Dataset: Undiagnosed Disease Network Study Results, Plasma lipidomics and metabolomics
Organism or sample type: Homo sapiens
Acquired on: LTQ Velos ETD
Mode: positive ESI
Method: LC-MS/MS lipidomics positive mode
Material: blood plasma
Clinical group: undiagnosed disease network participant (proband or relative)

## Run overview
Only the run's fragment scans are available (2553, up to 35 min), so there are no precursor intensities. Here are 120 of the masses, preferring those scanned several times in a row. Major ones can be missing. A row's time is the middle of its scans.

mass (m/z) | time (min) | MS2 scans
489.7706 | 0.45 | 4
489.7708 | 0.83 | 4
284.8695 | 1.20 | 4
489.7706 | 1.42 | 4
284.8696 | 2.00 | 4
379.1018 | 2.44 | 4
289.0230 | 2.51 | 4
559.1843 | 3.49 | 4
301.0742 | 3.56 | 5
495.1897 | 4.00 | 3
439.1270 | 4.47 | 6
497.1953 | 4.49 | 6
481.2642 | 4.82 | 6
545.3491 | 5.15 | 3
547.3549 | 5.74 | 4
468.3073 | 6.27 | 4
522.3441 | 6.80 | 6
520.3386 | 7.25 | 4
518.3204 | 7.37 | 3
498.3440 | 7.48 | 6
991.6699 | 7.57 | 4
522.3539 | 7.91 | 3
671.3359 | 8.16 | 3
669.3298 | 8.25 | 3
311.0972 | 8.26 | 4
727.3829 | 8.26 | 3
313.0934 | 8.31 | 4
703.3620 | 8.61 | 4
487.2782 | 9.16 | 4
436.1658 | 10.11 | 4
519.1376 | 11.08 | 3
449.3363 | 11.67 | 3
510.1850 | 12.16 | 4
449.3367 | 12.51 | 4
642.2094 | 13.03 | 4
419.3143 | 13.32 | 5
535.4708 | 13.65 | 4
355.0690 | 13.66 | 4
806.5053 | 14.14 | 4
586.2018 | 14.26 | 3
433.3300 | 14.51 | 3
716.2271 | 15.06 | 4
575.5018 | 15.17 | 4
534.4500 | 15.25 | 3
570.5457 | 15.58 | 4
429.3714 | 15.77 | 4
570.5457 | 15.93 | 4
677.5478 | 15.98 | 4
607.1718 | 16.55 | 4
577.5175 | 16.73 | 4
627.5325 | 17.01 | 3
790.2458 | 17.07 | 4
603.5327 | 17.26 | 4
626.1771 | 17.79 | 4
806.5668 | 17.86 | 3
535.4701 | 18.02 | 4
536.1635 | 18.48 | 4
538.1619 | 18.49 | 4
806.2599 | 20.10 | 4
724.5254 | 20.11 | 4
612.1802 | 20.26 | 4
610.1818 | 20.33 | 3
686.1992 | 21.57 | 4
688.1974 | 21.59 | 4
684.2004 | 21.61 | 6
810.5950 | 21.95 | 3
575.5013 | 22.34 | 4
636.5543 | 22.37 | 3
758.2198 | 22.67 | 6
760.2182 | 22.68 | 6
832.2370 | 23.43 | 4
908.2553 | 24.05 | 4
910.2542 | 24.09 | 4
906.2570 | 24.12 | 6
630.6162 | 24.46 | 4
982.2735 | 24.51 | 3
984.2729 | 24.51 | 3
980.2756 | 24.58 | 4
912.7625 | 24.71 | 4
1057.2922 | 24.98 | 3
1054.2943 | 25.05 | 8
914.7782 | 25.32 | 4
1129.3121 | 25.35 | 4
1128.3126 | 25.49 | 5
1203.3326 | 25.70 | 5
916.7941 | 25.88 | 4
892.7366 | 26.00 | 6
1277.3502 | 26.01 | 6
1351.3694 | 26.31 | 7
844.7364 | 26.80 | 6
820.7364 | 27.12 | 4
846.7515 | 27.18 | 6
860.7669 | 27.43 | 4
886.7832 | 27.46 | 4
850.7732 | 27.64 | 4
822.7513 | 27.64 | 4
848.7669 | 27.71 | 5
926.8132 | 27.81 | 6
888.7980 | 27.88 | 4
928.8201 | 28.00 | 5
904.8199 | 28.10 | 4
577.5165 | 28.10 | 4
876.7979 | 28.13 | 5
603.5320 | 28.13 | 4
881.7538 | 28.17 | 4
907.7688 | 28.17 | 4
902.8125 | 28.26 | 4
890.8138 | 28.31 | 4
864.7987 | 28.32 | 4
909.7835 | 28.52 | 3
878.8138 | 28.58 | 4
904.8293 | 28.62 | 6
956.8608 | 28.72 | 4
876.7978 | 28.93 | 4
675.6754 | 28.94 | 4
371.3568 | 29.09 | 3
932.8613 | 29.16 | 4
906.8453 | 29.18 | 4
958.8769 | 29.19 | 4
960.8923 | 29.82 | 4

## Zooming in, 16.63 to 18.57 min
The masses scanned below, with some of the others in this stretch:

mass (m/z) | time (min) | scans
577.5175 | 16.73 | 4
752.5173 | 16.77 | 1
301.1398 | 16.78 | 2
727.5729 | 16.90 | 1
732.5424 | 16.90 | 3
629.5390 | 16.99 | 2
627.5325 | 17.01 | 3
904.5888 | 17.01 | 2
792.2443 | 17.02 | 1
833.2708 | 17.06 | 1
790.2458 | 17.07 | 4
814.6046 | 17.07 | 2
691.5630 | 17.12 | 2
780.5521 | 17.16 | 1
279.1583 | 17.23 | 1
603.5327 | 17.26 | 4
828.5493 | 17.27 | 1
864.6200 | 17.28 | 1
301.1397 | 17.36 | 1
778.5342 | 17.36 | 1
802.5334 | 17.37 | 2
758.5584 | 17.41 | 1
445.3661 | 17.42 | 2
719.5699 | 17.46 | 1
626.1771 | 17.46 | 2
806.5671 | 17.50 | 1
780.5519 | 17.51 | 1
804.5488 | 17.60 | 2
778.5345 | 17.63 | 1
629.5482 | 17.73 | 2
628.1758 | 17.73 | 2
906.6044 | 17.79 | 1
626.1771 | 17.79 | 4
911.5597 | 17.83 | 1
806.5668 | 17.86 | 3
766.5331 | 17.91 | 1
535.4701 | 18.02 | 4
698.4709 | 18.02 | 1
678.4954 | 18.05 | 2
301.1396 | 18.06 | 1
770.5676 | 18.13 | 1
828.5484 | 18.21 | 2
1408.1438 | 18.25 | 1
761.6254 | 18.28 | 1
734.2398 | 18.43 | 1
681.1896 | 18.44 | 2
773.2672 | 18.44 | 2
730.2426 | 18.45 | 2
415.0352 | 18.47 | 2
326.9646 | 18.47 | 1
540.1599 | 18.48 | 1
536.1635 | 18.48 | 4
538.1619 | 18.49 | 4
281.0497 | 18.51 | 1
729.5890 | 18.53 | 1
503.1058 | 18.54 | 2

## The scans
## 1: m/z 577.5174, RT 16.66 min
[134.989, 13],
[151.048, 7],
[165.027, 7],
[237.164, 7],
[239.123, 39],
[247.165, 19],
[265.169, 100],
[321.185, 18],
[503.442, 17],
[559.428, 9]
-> Ion formula C37H69O4+; adduct and structure open. This scan alone may not settle the call. Some main peaks are unassigned, so the spectrum may be mixed.

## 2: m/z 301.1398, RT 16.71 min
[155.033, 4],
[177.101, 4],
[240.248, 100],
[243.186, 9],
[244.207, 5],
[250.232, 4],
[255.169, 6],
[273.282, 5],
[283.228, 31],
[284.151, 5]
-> Tentative composition C16H22NaO4+. This scan alone may not settle the call.

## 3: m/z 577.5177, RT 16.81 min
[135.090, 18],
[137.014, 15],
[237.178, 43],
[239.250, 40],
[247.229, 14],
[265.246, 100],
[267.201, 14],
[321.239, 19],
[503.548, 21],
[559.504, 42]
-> Tentative composition C37H69O4+. This scan alone may not settle the call. Some main peaks are unassigned, so the spectrum may be mixed.

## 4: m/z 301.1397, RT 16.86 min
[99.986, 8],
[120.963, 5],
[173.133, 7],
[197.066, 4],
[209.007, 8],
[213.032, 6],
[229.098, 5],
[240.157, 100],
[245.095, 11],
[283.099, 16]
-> Ion formula C16H22NaO4+; adduct and structure open. This ion alone may not settle the call.

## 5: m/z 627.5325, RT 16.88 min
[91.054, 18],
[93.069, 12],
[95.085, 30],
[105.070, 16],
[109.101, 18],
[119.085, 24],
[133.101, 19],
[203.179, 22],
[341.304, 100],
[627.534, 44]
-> Tentative composition C41H71O4+.
Peak formulas, by exact mass:
91.054 C7H7+
93.069 C7H9+
95.085 C7H11+
105.070 C8H9+
109.101 C8H13+
119.085 C9H11+
133.101 C10H13+
203.179 C15H23+
341.304 C21H41O3+
627.534 C41H71O4+ precursor

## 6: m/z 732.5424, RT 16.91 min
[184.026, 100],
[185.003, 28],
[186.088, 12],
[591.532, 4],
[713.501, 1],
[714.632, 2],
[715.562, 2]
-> Tentative composition C40H77NO8P+. What was isolated is the M+2 isotope of that ion.

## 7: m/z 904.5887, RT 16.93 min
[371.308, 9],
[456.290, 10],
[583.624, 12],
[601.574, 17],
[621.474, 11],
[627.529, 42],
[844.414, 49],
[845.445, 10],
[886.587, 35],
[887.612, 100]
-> Tentative composition C47H87NO13P+.

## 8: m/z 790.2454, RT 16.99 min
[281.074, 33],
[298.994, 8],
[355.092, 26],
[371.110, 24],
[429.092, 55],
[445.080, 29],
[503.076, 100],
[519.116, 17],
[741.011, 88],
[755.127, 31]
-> Likely siloxane background ion. This scan alone may not settle the call.

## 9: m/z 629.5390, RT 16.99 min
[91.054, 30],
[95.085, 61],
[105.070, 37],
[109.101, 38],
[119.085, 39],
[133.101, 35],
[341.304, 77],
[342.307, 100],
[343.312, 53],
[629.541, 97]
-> Tentative composition C41H71O4+. Class: Glycerolipids. What was isolated is the M+2 isotope of that ion.

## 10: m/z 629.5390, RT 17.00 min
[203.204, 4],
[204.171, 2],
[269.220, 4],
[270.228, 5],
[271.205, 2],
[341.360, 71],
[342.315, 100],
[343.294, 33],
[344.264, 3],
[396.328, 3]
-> Tentative composition C41H71O4+. What was isolated is the M+2 isotope of that ion.

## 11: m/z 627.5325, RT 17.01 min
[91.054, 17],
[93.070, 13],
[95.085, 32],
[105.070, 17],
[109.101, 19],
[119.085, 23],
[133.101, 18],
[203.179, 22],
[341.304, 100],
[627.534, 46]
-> Tentative composition C41H71O4+.
Peak formulas, by exact mass:
91.054 C7H7+
93.070 C7H9+
95.085 C7H11+
105.070 C8H9+
109.101 C8H13+
119.085 C9H11+
133.101 C10H13+
203.179 C15H23+
341.304 C21H41O3+
627.534 C41H71O4+ precursor

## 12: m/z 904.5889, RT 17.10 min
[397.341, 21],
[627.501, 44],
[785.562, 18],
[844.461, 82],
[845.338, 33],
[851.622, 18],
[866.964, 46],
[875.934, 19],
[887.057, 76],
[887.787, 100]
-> Tentative composition C47H87NO13P+. Some main peaks are unassigned, so the spectrum may be mixed.

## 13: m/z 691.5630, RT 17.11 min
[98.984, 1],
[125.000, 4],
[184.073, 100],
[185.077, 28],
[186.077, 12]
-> Likely inorganic or metal-containing ion. This scan alone may not settle the call.

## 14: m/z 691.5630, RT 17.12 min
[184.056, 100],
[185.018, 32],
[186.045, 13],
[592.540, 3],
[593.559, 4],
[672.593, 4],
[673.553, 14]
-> Likely inorganic or metal-containing ion. This scan alone may not settle the call.

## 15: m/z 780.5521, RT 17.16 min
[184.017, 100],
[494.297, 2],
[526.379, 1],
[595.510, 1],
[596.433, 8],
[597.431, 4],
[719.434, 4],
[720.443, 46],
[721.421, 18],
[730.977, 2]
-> Tentative composition C44H79NO8P+.

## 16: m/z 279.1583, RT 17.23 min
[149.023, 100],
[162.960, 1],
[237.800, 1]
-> C16H23O4+; most likely C16H22O4 as [M+H]+. No structure assigned.
Peak formulas, by exact mass:
149.023 C8H5O3+
Candidates for C16H22O4 [M+H]+, with the chance of each:
Dibutyl phthalate, CCCCOC(=O)c1ccccc1C(=O)OCCCC, p=0.27
Diisobutyl phthalate, CC(C)COC(=O)c1ccccc1C(=O)OCC(C)C, p=0.06
Octyl hydrogen phthalate, CCCCCCCCOC(=O)c1ccccc1C(=O)O, p=0.04
none of these, p=0.63

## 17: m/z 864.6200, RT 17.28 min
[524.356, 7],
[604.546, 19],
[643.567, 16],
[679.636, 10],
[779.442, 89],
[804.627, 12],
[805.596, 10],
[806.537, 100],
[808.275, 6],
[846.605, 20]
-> Tentative composition C46H90NO11S+. This scan alone may not settle the call.

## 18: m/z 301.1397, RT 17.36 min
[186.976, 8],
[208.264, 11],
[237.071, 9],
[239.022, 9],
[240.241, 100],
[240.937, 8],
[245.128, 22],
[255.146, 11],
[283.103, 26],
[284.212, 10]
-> Ion formula C16H22NaO4+; adduct and structure open. This ion alone may not settle the call.

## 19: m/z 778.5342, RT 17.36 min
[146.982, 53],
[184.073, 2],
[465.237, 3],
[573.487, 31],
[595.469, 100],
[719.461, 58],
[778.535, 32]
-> Tentative composition C42H78NNaO8P+.
Peak formulas, by exact mass:
146.982 C2H5NaO4P+
573.487 C37H65O4+
719.461 C39H69NaO8P+
778.535 C42H78NNaO8P+ precursor

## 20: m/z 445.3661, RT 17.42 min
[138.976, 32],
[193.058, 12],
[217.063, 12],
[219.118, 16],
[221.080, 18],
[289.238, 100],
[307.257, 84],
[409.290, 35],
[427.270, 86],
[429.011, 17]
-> Tentative composition C29H49O3+. This scan alone may not settle the call. Some main peaks are unassigned, so the spectrum may be mixed.

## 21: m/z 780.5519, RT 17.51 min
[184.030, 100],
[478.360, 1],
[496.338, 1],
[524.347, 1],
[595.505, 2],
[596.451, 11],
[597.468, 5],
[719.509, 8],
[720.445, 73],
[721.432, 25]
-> Tentative composition C44H79NO8P+. This scan alone may not settle the call.

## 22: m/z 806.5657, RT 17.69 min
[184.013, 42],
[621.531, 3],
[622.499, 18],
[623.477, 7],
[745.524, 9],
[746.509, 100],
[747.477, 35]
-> C46H81NO8P+; most likely C46H80NO8P as [M+H]+. No structure assigned. This scan alone may not settle the call.
Peak formulas, by exact mass:
622.499 C44H64NO+
623.477 C37H68O5P+
746.509 C43H73NO7P+

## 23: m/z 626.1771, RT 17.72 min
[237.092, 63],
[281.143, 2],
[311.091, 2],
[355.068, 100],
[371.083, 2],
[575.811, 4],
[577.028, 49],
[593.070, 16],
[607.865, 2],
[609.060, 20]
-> Likely siloxane background ion. This scan alone may not settle the call.

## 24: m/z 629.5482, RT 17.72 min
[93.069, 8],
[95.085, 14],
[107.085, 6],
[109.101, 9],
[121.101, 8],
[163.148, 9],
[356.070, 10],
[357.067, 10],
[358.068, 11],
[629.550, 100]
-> Tentative composition C41H73O4+. This scan alone may not settle the call.
Peak formulas, by exact mass:
93.069 C7H9+
95.085 C7H11+
107.085 C8H11+
109.101 C8H13+
121.101 C9H13+
163.148 C12H19+
629.550 C41H73O4+ precursor

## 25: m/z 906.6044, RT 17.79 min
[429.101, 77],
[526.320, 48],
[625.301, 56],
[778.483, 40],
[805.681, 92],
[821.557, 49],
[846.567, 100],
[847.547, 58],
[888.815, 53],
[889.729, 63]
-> Tentative composition C47H89NO13P+. This ion alone may not settle the call.

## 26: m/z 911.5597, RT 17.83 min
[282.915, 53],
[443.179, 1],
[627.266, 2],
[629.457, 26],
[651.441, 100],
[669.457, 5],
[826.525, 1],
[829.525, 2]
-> C47H85NaO13P+; most likely C47H85O13P as [M+Na]+. No structure assigned. This scan alone may not settle the call.
Peak formulas, by exact mass:
629.457 C33H66NaO9+
651.441 C35H64NaO9+
669.457 C37H65O10+

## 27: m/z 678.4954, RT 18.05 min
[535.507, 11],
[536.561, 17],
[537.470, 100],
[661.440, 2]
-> Tentative composition C36H71NO8P+. What was isolated is the M+2 isotope of that ion.

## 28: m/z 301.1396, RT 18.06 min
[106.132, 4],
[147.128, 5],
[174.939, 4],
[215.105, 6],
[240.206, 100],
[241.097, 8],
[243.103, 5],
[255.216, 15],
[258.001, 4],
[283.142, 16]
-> Ion formula C16H22NaO4+; adduct and structure open. This ion alone may not settle the call.

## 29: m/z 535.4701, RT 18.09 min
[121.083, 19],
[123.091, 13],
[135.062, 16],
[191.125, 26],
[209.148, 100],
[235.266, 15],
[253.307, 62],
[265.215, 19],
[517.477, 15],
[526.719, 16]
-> Ion formula C34H63O4+; adduct and structure open. This scan alone may not settle the call. Some main peaks are unassigned, so the spectrum may be mixed.

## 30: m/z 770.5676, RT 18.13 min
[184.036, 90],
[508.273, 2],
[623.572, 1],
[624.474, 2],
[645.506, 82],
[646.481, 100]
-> Tentative composition C43H81NO8P+.
Peak formulas, by exact mass:
184.036 C8H8O5+•
646.481 C35H69NO7P+

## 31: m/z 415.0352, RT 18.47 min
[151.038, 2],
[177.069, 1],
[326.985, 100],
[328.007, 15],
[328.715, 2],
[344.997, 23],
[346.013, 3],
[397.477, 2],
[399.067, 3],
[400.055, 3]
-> Likely inorganic or metal-containing ion. This scan alone may not settle the call.

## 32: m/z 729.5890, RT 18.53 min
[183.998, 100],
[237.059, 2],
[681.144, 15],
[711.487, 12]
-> Tentative composition C41H82N2O6P+. This scan alone may not settle the call. Some main peaks are unassigned, so the spectrum may be mixed.

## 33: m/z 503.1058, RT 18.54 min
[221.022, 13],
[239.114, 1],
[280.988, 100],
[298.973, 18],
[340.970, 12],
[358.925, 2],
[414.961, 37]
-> Likely siloxane background ion. This scan alone may not settle the call.

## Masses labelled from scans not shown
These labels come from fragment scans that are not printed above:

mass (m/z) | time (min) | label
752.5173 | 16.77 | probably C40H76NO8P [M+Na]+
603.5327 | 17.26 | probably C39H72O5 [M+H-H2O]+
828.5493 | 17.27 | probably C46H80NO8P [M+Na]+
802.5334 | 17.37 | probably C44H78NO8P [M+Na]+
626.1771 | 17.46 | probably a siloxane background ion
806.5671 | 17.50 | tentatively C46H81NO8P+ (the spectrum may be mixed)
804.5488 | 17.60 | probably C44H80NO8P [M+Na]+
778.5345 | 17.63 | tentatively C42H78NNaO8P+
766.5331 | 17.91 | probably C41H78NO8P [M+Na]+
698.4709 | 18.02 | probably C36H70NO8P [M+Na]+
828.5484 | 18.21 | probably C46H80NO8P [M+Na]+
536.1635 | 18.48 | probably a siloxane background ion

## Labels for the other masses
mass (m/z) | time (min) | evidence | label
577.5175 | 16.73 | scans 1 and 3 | probably C37H69O4+ (the spectrum may be mixed)
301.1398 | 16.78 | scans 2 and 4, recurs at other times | tentatively C16H22NaO4+ (perhaps background, or a peak's tail)
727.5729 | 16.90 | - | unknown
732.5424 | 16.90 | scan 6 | perhaps an isotope peak of C40H77NO8P+
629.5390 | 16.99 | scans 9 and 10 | perhaps an isotope peak of C41H71O4+
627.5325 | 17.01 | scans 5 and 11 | tentatively C41H71O4+
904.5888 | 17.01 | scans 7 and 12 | tentatively C47H87NO13P+
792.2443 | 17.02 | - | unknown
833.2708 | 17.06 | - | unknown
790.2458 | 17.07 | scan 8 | probably a siloxane background ion
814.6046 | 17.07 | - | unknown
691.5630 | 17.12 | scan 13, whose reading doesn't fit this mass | unknown
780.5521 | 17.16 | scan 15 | tentatively C44H79NO8P+
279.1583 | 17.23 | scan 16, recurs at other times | probably C16H22O4 [M+H]+ (perhaps background, or a peak's tail)
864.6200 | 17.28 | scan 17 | tentatively C46H90NO11S+
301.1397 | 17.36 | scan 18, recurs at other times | probably C16H22NaO4+ (perhaps background, or a peak's tail)
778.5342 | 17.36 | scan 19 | tentatively C42H78NNaO8P+
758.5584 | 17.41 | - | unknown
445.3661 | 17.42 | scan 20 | tentatively C29H49O3+ (the spectrum may be mixed)
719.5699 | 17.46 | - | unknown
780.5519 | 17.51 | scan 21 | tentatively C44H79NO8P+
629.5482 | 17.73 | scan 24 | tentatively C41H73O4+
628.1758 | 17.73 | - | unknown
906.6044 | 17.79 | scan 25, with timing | probably [M+NH4]+ of the molecule that gives 911.5597 (C47H85O13P)
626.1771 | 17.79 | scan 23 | probably a siloxane background ion
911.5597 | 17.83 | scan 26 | probably C47H85O13P [M+Na]+
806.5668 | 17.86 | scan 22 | probably C46H80NO8P [M+H]+
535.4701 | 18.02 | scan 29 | probably C34H63O4+ (the spectrum may be mixed)
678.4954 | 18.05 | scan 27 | perhaps an isotope peak of C36H71NO8P+
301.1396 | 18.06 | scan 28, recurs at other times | probably C16H22NaO4+ (perhaps background, or a peak's tail)
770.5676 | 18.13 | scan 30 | tentatively C43H81NO8P+
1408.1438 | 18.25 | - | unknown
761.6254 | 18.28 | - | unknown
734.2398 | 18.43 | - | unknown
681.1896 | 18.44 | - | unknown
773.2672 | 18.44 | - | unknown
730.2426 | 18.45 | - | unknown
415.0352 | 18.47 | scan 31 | probably an inorganic or metal-containing ion
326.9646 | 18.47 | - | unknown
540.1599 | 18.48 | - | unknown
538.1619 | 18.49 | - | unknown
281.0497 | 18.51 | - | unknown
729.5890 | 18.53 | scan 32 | tentatively C41H82N2O6P+ (the spectrum may be mixed)
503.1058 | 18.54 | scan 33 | probably a siloxane background ion

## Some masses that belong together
- At 17.83 min, 2 masses probably come from one molecule, C47H85O13P: 911.5597 [M+Na]+ and 906.6044 [M+NH4]+.